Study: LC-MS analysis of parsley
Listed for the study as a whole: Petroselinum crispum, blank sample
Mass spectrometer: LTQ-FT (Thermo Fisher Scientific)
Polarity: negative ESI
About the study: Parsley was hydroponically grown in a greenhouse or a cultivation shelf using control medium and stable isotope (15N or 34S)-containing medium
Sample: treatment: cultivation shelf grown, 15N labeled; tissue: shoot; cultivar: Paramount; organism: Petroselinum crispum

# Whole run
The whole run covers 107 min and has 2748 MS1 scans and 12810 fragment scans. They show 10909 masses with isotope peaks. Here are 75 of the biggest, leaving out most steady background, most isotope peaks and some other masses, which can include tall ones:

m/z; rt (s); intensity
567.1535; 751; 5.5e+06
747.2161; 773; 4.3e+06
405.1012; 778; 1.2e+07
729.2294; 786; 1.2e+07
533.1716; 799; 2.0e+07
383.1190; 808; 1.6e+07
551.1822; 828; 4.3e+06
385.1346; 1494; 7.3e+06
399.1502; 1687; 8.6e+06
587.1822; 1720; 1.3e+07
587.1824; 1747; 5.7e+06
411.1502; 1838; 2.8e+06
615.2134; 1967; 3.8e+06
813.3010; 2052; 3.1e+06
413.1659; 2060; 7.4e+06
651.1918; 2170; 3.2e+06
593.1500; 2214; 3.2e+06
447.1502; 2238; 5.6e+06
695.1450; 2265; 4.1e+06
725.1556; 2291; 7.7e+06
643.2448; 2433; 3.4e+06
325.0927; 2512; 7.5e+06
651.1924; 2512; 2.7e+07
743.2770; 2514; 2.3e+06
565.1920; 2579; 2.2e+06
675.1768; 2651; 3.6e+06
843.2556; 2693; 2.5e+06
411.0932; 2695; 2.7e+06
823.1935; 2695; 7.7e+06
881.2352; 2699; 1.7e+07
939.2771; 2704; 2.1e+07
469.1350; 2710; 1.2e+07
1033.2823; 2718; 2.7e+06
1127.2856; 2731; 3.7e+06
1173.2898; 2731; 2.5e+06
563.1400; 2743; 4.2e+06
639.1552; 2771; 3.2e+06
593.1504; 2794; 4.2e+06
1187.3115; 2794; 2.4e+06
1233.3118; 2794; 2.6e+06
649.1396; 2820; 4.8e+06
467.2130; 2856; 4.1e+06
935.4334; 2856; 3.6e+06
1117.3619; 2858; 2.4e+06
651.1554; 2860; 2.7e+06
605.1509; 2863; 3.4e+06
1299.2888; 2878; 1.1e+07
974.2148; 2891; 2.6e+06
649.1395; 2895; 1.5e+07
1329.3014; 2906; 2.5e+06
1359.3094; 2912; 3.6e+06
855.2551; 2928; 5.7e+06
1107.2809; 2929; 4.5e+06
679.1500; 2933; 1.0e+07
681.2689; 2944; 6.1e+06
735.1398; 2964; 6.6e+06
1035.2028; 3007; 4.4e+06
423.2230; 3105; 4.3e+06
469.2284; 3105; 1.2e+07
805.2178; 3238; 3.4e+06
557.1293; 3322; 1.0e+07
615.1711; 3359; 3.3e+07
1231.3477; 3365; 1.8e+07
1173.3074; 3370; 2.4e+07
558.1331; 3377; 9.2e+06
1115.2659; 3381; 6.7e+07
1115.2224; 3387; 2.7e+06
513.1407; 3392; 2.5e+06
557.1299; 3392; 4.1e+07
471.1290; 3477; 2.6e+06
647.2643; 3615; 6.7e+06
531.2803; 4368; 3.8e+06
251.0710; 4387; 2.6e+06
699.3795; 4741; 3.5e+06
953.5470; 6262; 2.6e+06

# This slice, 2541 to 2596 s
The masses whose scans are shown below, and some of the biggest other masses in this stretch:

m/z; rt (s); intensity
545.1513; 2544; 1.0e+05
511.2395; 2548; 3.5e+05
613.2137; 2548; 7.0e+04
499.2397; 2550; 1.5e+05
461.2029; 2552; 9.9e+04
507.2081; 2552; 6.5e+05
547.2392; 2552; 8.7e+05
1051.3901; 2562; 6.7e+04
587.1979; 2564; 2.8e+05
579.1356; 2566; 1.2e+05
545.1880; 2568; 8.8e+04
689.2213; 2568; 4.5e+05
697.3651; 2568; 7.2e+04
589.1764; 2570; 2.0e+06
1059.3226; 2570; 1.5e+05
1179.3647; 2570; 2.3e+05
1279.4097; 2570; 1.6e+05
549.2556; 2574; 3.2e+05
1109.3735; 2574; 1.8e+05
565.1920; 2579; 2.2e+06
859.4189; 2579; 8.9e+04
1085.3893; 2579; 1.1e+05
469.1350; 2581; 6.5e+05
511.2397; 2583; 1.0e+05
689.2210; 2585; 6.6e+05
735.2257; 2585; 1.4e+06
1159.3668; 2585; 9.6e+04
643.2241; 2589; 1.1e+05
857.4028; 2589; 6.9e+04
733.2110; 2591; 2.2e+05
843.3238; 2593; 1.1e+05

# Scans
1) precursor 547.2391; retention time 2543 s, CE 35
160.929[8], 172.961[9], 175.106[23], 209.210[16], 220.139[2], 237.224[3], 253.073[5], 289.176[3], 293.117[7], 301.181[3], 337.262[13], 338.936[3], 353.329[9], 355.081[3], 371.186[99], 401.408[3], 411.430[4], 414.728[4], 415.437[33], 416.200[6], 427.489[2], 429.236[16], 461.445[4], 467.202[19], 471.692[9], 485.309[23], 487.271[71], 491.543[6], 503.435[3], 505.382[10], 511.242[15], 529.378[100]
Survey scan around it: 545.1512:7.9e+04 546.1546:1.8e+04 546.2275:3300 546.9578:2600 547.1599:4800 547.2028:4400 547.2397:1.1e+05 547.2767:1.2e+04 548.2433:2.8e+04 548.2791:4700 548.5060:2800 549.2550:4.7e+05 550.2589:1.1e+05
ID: Ion formula probably C25H39O13-. Another ion of the same compound would help confirm this. Some main peaks are unassigned, so the spectrum may be mixed.

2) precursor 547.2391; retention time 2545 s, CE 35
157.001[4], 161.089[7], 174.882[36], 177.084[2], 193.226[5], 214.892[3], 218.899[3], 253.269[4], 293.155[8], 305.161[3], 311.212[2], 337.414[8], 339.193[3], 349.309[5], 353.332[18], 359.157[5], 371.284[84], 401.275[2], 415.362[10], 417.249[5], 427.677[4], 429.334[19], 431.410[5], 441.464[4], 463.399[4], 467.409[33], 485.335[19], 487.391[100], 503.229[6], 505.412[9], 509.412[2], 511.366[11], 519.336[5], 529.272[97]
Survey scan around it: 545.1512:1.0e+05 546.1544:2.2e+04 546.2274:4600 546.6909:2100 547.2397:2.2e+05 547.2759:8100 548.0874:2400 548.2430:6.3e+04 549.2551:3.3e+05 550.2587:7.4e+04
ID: Ion formula probably C25H39O13-. Another ion of the same compound would help confirm this. Some main peaks are unassigned, so the spectrum may be mixed.

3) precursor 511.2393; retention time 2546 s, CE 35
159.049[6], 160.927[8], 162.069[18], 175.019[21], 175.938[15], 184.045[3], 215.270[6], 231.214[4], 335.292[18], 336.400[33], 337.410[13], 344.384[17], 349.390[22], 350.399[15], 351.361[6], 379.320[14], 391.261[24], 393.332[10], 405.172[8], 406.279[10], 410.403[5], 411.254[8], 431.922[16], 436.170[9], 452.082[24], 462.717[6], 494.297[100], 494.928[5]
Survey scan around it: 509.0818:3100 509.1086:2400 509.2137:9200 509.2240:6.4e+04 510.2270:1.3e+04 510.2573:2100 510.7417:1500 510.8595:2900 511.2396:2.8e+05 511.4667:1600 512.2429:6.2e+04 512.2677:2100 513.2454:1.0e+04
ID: Ion formula probably C22H39O13-. Some main peaks are unassigned, so the spectrum may be mixed.

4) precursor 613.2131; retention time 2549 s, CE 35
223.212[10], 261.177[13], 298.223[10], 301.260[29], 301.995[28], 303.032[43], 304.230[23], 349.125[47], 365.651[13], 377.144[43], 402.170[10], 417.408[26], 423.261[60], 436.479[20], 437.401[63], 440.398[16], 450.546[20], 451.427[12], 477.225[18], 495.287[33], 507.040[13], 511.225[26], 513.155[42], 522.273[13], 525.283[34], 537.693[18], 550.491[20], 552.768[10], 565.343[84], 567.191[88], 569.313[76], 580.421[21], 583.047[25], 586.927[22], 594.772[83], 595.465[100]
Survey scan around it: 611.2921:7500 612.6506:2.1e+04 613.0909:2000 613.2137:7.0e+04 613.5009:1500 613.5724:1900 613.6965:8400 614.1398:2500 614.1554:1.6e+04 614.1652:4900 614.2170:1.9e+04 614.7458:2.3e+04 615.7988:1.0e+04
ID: Ion formula probably C28H37O15-. A better scan would help confirm this. Some main peaks are unassigned, so the spectrum may be mixed.

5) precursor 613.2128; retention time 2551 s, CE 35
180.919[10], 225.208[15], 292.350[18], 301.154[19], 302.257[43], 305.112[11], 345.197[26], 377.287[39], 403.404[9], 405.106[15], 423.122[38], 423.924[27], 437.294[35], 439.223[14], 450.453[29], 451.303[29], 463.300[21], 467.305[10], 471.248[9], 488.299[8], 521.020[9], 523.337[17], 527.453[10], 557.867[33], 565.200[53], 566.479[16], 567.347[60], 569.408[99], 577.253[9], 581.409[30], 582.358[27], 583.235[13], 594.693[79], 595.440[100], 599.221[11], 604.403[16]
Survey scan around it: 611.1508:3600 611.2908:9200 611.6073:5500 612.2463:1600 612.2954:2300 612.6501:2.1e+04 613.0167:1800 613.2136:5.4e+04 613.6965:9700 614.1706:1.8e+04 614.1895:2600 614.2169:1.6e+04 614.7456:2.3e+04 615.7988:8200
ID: Ion formula probably C28H37O15-. Some main peaks are unassigned, so the spectrum may be mixed.

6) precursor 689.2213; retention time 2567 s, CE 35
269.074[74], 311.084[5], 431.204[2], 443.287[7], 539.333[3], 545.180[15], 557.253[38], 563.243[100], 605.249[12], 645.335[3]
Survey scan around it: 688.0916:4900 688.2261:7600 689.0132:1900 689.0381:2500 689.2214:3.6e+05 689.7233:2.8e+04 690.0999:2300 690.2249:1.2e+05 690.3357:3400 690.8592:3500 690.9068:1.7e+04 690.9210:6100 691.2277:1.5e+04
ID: Formula candidates: C33H41N2O10S2- 0.13. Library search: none.

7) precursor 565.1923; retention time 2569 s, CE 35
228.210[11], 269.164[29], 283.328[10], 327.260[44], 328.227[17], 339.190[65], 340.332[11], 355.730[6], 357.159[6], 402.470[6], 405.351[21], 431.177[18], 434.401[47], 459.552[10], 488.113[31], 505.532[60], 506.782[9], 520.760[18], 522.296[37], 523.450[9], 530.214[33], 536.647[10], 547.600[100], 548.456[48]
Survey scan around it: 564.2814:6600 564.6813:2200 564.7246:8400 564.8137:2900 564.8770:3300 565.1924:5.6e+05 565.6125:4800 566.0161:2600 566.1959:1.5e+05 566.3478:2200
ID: Ion formula probably C27H33O13-. Some main peaks are unassigned, so the spectrum may be mixed.

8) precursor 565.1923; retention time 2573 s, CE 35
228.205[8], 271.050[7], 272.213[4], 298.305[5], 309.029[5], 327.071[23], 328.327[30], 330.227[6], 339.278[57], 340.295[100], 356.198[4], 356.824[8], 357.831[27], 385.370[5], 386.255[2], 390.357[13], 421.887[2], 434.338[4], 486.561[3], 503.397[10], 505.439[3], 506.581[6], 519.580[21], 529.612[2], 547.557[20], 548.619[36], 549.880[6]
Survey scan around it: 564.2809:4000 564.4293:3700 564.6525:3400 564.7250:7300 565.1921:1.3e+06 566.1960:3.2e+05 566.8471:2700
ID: Ion formula probably C27H33O13-. Some main peaks are unassigned, so the spectrum may be mixed.

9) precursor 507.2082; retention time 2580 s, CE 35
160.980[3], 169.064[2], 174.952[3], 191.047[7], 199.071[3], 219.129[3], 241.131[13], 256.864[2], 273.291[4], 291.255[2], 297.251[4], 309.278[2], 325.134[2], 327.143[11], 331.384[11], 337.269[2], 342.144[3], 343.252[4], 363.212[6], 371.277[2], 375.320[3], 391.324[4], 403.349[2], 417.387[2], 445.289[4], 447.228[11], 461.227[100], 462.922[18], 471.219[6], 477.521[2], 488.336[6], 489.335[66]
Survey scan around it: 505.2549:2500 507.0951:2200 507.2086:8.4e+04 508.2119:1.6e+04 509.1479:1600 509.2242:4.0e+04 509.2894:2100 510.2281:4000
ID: Composition C22H35O13-; not identified further. A better scan would help confirm this. Some main peaks are unassigned, so the spectrum may be mixed.

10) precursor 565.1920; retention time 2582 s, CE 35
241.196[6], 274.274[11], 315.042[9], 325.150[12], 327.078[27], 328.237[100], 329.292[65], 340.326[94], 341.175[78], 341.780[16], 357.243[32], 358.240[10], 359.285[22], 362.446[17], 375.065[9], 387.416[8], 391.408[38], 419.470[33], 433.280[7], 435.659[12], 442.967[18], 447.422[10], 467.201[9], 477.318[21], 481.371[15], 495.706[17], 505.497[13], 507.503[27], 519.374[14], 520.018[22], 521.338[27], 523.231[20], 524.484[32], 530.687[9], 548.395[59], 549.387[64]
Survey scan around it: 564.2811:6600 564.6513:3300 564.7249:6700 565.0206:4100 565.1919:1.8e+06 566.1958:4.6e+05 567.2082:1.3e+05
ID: Ion formula probably C27H33O13-. Some main peaks are unassigned, so the spectrum may be mixed.

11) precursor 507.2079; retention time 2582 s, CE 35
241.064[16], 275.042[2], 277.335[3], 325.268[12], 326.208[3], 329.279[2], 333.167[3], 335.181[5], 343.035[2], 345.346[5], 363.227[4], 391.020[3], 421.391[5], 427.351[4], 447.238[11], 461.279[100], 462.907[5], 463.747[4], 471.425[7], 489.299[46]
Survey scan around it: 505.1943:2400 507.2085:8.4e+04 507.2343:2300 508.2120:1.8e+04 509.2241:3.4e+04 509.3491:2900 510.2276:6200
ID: Composition C22H35O13-; not identified further. A better scan would help confirm this. Some main peaks are unassigned, so the spectrum may be mixed.

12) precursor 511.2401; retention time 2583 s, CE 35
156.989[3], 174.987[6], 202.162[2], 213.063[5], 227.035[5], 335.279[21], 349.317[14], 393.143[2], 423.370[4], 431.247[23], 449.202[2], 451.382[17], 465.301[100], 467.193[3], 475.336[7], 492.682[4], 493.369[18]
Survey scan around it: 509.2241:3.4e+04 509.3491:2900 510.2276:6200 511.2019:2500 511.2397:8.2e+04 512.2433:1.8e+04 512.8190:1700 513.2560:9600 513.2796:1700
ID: Composition C22H39O13-; not identified further. A better scan would help confirm this. Some main peaks are unassigned, so the spectrum may be mixed.

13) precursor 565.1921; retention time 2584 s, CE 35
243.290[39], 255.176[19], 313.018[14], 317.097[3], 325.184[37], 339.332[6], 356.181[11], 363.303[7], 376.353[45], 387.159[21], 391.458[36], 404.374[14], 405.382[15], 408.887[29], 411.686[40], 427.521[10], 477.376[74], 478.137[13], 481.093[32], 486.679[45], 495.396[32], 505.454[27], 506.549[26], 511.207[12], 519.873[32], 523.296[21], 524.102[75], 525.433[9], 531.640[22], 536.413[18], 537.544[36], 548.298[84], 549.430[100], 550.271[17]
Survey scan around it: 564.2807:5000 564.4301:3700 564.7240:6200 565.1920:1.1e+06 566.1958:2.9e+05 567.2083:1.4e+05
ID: Ion formula probably C27H33O13-. Some main peaks are unassigned, so the spectrum may be mixed.

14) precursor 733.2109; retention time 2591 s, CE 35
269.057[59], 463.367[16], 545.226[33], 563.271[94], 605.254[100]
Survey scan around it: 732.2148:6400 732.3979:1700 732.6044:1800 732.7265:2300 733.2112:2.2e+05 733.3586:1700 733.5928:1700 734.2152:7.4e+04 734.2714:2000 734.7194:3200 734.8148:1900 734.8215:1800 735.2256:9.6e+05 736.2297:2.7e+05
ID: Formula candidates: C34H41N2O12S2- 0.17. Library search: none.

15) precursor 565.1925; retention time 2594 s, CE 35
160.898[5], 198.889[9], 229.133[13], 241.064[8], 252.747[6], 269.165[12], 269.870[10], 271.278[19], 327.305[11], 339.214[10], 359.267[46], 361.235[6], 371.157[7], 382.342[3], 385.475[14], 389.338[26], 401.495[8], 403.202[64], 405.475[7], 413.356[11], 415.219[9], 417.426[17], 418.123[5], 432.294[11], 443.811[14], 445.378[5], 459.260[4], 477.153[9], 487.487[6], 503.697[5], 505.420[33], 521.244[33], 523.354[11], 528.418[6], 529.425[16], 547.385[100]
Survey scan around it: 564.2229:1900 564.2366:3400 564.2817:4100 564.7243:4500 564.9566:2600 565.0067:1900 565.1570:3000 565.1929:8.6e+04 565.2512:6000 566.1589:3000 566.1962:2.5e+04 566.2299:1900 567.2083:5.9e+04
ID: Ion formula probably C27H33O13-. Some main peaks are unassigned, so the spectrum may be mixed.

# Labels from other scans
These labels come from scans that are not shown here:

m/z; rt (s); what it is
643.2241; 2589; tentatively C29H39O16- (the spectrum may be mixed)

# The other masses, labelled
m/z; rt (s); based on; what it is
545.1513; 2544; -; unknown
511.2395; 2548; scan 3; tentatively C22H39O13- (the spectrum may be mixed)
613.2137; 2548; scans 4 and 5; tentatively C28H37O15- (the spectrum may be mixed)
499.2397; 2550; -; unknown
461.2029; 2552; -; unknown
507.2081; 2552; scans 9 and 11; probably C22H35O13- (the spectrum may be mixed)
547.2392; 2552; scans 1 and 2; tentatively C25H39O13- (the spectrum may be mixed)
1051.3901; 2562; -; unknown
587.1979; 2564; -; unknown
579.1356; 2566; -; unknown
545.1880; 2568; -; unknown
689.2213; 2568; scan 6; unknown
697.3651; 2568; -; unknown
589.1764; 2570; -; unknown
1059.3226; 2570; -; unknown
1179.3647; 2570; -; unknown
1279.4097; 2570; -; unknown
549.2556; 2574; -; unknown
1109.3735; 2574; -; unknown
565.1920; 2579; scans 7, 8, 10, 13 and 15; tentatively C27H33O13- (the spectrum may be mixed)
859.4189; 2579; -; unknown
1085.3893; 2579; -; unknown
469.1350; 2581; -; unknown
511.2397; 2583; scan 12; probably C22H39O13- (the spectrum may be mixed)
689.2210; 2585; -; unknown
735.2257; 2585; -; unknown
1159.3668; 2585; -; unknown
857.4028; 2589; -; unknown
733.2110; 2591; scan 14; unknown
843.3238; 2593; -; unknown